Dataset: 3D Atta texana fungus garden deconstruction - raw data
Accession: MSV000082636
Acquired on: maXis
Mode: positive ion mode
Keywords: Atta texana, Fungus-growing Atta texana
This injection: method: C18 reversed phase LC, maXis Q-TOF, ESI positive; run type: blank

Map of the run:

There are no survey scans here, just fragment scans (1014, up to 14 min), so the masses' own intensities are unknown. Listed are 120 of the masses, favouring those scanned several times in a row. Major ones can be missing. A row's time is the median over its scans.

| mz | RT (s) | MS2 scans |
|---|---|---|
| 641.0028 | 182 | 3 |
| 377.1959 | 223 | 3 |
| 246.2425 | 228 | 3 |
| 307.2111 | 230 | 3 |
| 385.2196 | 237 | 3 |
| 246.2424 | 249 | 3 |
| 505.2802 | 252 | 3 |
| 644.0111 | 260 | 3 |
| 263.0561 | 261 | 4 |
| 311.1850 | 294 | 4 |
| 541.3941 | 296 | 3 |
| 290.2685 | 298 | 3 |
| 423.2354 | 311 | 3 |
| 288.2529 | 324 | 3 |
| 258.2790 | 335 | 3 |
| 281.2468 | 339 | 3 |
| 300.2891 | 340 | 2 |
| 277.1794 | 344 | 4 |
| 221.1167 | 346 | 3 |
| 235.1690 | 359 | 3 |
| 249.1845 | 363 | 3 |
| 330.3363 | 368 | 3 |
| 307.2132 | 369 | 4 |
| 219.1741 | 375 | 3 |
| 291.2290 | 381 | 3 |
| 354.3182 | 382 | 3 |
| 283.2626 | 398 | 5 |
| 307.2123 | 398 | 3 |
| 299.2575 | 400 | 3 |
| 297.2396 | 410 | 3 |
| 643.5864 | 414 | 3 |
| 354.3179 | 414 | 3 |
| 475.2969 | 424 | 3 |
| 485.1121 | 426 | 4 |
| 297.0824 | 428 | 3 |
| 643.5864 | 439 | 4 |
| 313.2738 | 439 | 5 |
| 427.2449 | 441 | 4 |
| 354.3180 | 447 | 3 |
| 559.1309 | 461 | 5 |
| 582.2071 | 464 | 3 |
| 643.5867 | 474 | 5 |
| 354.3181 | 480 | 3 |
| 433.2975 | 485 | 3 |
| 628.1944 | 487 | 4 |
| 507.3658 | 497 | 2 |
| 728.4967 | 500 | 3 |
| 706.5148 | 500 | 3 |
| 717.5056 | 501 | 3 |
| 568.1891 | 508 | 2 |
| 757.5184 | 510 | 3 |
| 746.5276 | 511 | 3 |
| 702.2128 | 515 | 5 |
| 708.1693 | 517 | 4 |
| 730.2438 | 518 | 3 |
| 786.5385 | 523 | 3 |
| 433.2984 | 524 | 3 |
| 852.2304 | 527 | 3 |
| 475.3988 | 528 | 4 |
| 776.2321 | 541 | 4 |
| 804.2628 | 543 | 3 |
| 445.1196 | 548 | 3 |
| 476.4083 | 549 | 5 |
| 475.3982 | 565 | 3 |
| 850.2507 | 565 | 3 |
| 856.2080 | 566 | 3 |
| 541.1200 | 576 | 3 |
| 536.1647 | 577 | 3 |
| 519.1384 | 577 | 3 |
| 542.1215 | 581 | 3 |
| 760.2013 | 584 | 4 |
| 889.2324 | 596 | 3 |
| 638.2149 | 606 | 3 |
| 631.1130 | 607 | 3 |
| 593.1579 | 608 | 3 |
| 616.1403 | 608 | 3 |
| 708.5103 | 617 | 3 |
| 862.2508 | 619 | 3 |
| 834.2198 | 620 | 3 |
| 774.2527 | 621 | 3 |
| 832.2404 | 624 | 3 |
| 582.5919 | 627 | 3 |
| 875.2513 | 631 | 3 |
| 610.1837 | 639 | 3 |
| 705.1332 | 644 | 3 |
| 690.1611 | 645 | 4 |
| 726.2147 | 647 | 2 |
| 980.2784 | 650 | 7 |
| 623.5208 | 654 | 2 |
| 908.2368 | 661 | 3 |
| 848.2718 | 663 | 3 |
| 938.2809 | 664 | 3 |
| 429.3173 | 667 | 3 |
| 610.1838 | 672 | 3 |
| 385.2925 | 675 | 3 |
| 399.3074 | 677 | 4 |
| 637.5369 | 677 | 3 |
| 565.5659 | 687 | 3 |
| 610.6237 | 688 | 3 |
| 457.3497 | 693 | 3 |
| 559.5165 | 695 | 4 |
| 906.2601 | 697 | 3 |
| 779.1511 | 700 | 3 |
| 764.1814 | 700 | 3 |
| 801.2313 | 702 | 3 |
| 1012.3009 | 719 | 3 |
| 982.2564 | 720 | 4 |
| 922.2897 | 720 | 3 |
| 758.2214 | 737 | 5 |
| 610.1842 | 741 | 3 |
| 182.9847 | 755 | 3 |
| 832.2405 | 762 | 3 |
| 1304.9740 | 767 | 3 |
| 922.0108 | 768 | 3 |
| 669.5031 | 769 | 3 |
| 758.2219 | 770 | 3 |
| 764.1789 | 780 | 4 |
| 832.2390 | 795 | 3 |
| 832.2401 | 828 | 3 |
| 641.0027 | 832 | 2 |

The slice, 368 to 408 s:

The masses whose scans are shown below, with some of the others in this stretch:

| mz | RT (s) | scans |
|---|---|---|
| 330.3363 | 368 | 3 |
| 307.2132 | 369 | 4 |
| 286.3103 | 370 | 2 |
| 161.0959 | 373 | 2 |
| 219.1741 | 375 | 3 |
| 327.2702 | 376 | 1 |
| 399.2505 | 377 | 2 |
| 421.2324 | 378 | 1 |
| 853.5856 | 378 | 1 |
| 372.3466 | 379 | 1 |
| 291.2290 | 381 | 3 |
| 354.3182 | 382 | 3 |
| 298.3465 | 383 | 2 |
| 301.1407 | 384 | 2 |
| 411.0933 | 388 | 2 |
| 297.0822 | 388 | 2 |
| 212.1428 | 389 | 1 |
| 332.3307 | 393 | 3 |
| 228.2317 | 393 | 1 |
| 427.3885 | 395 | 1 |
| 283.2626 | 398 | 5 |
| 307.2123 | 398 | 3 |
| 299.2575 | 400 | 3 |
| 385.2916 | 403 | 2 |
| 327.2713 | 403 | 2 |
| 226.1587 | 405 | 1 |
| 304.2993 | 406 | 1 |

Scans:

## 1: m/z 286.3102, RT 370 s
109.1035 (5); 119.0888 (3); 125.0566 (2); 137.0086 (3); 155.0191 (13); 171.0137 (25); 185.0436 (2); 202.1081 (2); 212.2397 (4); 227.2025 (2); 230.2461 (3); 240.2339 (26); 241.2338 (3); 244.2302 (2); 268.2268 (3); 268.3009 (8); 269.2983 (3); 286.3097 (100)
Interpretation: Best ion formula, uncertain: C18H40NO+.

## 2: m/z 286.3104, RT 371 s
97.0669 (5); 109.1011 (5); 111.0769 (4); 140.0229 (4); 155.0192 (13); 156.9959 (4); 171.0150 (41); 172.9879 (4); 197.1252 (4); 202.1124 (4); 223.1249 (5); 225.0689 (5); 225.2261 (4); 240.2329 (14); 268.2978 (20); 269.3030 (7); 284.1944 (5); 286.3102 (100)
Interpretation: Best ion formula, uncertain: C18H40NO+. A better scan would help confirm this.

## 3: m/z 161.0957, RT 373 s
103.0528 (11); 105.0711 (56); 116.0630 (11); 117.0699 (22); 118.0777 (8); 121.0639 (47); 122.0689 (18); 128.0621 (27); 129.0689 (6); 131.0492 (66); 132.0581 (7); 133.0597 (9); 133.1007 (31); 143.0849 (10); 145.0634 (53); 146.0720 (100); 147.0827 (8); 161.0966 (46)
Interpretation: Composition C11H13O+; not identified further. Estimated probability 1.00.
Peak formulas, by exact mass: 117.0699 C9H9+ (C2H4O lost); 121.0639 C8H9O+ (C3H4 lost); 128.0621 C10H8+•; 129.0689 C10H9+ (CH4O lost); 131.0492 C9H7O+ (C2H6 lost); 133.1007 C10H13+ (CO lost); 143.0849 C11H11+ (H2O lost); 146.0720 C10H10O+•; 161.0966 C11H13O+ precursor

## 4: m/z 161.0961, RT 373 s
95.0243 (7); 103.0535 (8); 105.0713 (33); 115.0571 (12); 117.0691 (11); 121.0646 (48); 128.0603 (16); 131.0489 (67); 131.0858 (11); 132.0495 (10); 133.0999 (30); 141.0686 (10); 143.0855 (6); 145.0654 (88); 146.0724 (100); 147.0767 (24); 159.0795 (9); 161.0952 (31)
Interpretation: Composition C11H13O+; not identified further. Estimated probability 1.00.
Peak formulas, by exact mass: 103.0535 C8H7+ (C3H6O lost); 117.0691 C9H9+ (C2H4O lost); 121.0646 C8H9O+ (C3H4 lost); 131.0489 C9H7O+ (C2H6 lost); 131.0858 C10H11+ (CH2O lost); 143.0855 C11H11+ (H2O lost); 145.0654 C10H9O+ (CH4 lost); 146.0724 C10H10O+•; 161.0952 C11H13O+ precursor

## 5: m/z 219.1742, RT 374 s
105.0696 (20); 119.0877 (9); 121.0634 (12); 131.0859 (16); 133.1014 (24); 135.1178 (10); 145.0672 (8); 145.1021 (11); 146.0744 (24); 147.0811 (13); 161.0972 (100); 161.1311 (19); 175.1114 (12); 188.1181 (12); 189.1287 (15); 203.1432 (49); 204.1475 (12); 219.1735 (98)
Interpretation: Composition C15H23O+; not identified further.

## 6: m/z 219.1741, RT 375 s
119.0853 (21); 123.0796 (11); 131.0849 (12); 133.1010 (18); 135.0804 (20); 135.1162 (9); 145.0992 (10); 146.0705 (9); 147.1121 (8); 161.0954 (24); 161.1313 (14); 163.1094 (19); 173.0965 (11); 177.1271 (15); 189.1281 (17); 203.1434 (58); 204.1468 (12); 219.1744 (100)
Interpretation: C15H23O+; most likely C15H22O as [M+H]+. No structure assigned. Estimated probability 0.82.
Peak formulas, by exact mass: 119.0853 C9H11+; 123.0796 C8H11O+ (C7H12 lost); 131.0849 C10H11+ (C5H12O lost); 133.1010 C10H13+ (C5H10O lost); 135.0804 C9H11O+ (C6H12 lost); 135.1162 C10H15+ (C5H8O lost); 161.0954 C11H13O+ (C4H10 lost); 161.1313 C12H17+ (C3H6O lost); 177.1271 C12H17O+ (C3H6 lost); 189.1281 C13H17O+ (C2H6 lost); 203.1434 C14H19O+ (CH4 lost); 219.1744 C15H23O+ precursor

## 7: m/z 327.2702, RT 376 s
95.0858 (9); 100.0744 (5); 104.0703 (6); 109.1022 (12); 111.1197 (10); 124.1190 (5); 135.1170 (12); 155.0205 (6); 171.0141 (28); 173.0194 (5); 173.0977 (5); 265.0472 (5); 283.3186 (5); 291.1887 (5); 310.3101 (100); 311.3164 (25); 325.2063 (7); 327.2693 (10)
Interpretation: Low-mass fragments fit 135.1170 C10H15+, 104.0703 C4H10NO2+, 95.0858 C7H11+. Formula: undetermined. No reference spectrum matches.

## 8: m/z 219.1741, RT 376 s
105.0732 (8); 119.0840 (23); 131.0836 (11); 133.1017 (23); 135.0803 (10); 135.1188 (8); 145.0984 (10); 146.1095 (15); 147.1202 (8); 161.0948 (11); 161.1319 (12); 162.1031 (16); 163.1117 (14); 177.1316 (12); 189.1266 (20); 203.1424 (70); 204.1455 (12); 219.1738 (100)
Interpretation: Composition C15H23O+; not identified further. Estimated probability 1.00.
Peak formulas, by exact mass: 133.1017 C10H13+ (C5H10O lost); 135.0803 C9H11O+ (C6H12 lost); 146.1095 C11H14+•; 161.1319 C12H17+ (C3H6O lost); 162.1031 C11H14O+•; 163.1117 C11H15O+ (C4H8 lost); 189.1266 C13H17O+ (C2H6 lost); 203.1424 C14H19O+ (CH4 lost); 219.1738 C15H23O+ precursor

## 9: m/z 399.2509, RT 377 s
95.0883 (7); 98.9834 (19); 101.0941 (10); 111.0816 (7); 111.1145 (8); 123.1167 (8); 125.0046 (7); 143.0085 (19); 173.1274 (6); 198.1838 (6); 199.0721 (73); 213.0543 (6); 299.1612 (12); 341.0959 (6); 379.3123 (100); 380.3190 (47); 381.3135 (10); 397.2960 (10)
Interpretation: Best ion formula, uncertain: C18H40O7P+. Much of the strong signal is not assigned to this ion.

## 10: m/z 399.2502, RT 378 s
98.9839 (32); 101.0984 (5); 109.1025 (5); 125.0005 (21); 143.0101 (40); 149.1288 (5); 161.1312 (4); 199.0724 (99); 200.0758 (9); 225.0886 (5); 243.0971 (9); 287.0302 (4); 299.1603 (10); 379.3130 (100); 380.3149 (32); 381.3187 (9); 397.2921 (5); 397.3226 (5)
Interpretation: Composition C18H40O7P+; not identified further. Estimated probability 0.98. Class: Organic phosphoric acids and derivatives.
Peak formulas, by exact mass: 98.9839 H4O4P+; 125.0005 C2H6O4P+; 143.0101 C2H8O5P+; 199.0724 C6H16O5P+; 225.0886 C8H18O5P+; 299.1603 C12H28O6P+

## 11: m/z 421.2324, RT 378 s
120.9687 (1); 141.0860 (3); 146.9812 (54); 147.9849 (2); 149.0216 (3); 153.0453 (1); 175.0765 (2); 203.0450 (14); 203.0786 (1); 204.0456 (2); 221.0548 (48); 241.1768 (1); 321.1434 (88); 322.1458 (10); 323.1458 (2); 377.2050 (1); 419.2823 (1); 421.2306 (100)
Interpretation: C18H39NaO7P+; most likely C18H39O7P as [M+Na]+. No structure assigned. Estimated probability 0.98. Class: Organic phosphoric acids and derivatives.
Peak formulas, by exact mass: 146.9812 C2H5NaO4P+; 203.0450 C6H13NaO4P+; 221.0548 C6H15NaO5P+; 321.1434 C12H27NaO6P+; 421.2306 C18H39NaO7P+ precursor
Structure candidates for C18H39O7P [M+Na]+, most likely first: Tri(butoxyethyl)phosphate, CCCCOCCOP(=O)(OCCOCCCC)OCCOCCCC, p=17%; other, p=83%

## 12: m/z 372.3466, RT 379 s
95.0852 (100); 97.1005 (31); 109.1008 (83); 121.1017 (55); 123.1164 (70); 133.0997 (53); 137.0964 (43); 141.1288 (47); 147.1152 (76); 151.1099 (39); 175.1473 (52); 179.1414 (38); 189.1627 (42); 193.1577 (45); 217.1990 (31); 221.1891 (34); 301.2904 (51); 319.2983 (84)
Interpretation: Best ion formula, uncertain: C22H46NO3+. Estimated probability 0.85.
Peak formulas, by exact mass: 95.0852 C7H11+; 97.1005 C7H13+; 109.1008 C8H13+; 121.1017 C9H13+; 123.1164 C9H15+; 137.0964 C9H13O+; 175.1473 C13H19+; 189.1627 C14H21+; 193.1577 C13H21O+; 319.2983 C22H39O+ (2 H2O + NH3 lost)

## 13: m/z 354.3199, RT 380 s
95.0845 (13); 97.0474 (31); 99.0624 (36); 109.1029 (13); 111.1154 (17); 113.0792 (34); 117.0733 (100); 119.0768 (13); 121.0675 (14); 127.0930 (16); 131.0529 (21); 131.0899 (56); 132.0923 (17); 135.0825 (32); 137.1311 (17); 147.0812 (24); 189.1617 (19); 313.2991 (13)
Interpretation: Formula: undetermined. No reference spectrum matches.

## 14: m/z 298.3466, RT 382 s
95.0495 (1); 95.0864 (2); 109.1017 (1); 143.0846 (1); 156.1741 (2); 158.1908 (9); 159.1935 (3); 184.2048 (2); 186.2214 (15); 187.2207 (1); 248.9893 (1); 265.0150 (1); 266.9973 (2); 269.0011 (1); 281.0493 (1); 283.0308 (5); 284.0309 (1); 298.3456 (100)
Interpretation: Composition C20H44N+; not identified further. Estimated probability 0.96. Class: Organonitrogen compounds.
Peak formulas, by exact mass: 156.1741 C10H22N+; 158.1908 C10H24N+; 184.2048 C12H26N+; 186.2214 C12H28N+; 298.3456 C20H44N+ precursor

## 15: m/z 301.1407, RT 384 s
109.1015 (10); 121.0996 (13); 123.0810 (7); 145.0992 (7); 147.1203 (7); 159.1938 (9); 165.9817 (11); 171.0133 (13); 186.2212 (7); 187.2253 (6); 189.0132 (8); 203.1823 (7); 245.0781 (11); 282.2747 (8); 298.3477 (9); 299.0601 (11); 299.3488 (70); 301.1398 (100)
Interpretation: Best ion formula, uncertain: C16H22NaO4+.

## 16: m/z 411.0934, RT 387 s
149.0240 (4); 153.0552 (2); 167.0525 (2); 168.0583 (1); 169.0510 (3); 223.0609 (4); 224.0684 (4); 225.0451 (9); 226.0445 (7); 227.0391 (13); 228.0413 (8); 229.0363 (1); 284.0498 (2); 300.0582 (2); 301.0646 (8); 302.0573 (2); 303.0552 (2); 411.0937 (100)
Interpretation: Candidate ion formulas, none certain: C20H16FN4O3S+, score 0.81. Under C20H16FN4O3S+: assigned ions: 301.0646 C15H13N2O3S+, 300.0582 C18H10N3S+, 228.0413 C11H6N3O3+, 226.0445 C9H9FN3OS+, 223.0609 C12H7N4O+, 168.0583 C7H10N3S+, 153.0552 C8H9O3+, 149.0240 C8H5O3+. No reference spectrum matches.

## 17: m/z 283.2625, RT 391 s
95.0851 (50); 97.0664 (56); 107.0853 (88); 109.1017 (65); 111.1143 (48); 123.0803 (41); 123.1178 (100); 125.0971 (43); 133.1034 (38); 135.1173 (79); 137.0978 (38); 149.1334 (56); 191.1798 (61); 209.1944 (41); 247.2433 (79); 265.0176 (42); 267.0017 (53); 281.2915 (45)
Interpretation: Composition C18H35O2+; not identified further. Much of the strong signal is not assigned to this ion.

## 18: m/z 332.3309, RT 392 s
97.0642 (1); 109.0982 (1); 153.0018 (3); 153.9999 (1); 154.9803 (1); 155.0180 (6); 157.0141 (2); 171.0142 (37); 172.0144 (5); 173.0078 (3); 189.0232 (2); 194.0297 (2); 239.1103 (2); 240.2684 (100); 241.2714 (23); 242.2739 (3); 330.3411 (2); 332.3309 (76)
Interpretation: [M]+ of C23H42N: Benzyl-dimethyl-tetradecylammonium, CCCCCCCCCCCCCC[N+](C)(C)Cc1ccccc1, or an isomer much like it. Estimated probability 0.93. Class: Benzene and substituted derivatives. A better scan would help confirm this.
Peak formulas, by exact mass: 240.2684 C16H34N+ (C7H8 lost); 332.3309 C23H42N+ precursor
Structure candidates for C23H42N [M]+, most likely first: Benzyl-dimethyl-tetradecylammonium, CCCCCCCCCCCCCC[N+](C)(C)Cc1ccccc1, p=42%; benzyl-dodecyl-diethylazanium, CCCCCCCCCCCC[N+](CC)(CC)Cc1ccccc1, p=3%; other, p=55%

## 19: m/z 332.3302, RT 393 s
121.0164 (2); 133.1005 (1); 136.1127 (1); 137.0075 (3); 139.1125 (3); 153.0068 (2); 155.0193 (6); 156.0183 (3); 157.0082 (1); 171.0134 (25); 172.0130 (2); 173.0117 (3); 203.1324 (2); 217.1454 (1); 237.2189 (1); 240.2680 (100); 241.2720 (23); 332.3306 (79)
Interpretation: [M]+ of C23H42N: Benzyl-dimethyl-tetradecylammonium, CCCCCCCCCCCCCC[N+](C)(C)Cc1ccccc1, or an isomer much like it. Estimated probability 0.93. Class: Benzene and substituted derivatives. A better scan would help confirm this.
Peak formulas, by exact mass: 240.2680 C16H34N+ (C7H8 lost); 332.3306 C23H42N+ precursor
Structure candidates for C23H42N [M]+, most likely first: Benzyl-dimethyl-tetradecylammonium, CCCCCCCCCCCCCC[N+](C)(C)Cc1ccccc1, p=42%; benzyl-dodecyl-diethylazanium, CCCCCCCCCCCC[N+](CC)(CC)Cc1ccccc1, p=3%; other, p=55%

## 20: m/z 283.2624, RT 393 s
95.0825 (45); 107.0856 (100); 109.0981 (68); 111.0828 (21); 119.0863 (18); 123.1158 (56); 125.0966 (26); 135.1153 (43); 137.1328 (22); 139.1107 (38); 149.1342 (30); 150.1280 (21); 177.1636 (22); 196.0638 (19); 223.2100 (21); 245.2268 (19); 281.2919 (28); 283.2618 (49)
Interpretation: Composition C18H35O2+; not identified further. Much of the strong signal is not assigned to this ion.

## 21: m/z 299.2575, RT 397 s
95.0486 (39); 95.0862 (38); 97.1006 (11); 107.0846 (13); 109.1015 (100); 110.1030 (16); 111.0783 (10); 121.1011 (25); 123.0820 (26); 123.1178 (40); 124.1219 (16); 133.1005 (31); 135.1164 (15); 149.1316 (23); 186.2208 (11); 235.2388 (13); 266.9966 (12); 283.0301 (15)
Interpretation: Composition C18H35O3+; not identified further. Estimated probability 0.99.
Peak formulas, by exact mass: 95.0486 C6H7O+; 95.0862 C7H11+; 97.1006 C7H13+; 107.0846 C8H11+; 109.1015 C8H13+; 121.1011 C9H13+; 133.1005 C10H13+; 135.1164 C10H15+; 149.1316 C11H17+

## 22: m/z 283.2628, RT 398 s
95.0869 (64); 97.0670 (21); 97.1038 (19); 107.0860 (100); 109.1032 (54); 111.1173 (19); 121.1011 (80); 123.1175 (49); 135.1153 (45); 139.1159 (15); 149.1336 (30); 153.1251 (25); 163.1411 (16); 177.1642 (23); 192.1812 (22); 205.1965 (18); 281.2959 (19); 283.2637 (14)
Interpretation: Likely the lipid FA 18:1 (C18H34O2, [M+H]+).

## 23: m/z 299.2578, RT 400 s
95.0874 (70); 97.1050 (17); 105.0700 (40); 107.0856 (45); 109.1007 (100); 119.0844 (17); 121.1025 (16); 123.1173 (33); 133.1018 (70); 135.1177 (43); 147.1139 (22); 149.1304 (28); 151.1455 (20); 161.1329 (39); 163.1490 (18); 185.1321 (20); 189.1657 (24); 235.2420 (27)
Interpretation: Composition C18H35O3+; not identified further. Estimated probability 0.97.
Peak formulas, by exact mass: 105.0700 C8H9+; 107.0856 C8H11+; 109.1007 C8H13+; 119.0844 C9H11+; 123.1173 C9H15+; 133.1018 C10H13+; 135.1177 C10H15+; 161.1329 C12H17+; 163.1490 C12H19+; 235.2420 C17H31+ (CH2O2 + H2O lost)

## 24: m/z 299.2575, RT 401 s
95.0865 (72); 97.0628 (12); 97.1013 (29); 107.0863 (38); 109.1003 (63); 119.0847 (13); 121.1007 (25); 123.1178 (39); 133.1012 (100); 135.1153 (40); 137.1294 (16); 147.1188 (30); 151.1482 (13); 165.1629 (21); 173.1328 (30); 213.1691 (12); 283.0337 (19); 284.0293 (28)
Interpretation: Composition C18H35O3+; not identified further.

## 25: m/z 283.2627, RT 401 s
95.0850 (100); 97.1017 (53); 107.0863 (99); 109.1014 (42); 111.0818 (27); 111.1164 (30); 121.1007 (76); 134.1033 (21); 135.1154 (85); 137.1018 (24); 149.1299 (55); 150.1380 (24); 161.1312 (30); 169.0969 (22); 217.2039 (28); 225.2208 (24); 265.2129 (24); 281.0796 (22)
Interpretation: Composition C18H35O2+; not identified further.

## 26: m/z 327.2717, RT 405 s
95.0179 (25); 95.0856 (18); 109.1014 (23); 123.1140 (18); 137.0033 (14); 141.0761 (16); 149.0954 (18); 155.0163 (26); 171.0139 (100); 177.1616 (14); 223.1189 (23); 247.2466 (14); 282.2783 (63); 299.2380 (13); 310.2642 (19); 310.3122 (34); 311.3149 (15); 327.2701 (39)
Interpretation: Low-mass fragments fit 109.1014 C8H13+, 95.0856 C7H11+. Formula: undetermined. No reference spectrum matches.

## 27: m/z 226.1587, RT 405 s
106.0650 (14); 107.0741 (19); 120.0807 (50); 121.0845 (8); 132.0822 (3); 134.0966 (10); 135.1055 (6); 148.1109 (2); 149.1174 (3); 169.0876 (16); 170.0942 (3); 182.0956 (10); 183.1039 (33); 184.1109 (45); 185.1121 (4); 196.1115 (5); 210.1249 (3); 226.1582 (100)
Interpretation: Composition C16H20N+; not identified further. Estimated probability 1.00.
Peak formulas, by exact mass: 106.0650 C7H8N+; 120.0807 C8H10N+; 134.0966 C9H12N+ (C7H8 lost); 169.0876 C12H11N+•; 182.0956 C13H12N+ (C3H8 lost); 183.1039 C13H13N+•; 184.1109 C13H14N+ (C3H6 lost); 196.1115 C14H14N+ (C2H6 lost); 226.1582 C16H20N+ precursor

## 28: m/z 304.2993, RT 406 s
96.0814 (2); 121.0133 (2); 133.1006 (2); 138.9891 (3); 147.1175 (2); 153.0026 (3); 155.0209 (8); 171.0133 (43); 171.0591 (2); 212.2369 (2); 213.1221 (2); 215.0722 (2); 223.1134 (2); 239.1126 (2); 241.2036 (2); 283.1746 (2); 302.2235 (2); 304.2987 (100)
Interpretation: Best ion formula, uncertain: C21H38N+.

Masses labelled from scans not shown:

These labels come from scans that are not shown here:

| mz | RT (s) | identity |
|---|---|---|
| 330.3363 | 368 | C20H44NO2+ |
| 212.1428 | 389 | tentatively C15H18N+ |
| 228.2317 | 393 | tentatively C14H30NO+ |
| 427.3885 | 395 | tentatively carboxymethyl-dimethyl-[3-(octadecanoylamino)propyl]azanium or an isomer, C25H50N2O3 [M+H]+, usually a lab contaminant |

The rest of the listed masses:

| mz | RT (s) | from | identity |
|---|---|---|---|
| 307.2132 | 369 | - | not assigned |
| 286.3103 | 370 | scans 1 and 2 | tentatively C18H40NO+ |
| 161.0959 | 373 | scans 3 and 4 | C11H13O+ |
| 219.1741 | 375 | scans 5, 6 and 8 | probably C15H22O [M+H]+ |
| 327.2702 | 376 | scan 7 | not assigned |
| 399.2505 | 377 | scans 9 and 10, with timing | probably [M+H]+ of the molecule that gives 421.2324 (C18H39O7P) |
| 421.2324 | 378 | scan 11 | probably C18H39O7P [M+Na]+ |
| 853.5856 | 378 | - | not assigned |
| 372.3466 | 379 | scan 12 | tentatively C22H46NO3+ |
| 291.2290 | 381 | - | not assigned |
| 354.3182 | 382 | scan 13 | not assigned |
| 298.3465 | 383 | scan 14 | C20H44N+ |
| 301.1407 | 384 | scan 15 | tentatively C16H22NaO4+ |
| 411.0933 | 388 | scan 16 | not assigned |
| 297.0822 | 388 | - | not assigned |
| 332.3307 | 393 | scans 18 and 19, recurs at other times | likely Benzyl-dimethyl-tetradecylammonium or an isomer, C23H42N [M]+, usually a lab contaminant (perhaps background, or a peak's tail) |
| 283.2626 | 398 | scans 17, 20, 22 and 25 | likely FA 18:1, C18H34O2 [M+H]+ |
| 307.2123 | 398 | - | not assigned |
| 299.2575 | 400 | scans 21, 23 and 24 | C18H35O3+ |
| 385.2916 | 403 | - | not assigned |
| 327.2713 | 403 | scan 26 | not assigned |
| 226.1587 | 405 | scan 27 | C16H20N+ |
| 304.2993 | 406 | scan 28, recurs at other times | tentatively C21H38N+ (perhaps background, or a peak's tail) |

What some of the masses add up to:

- At 378 s, 2 masses probably come from one molecule, C18H39O7P: 421.2324 [M+Na]+ and 399.2505 [M+H]+.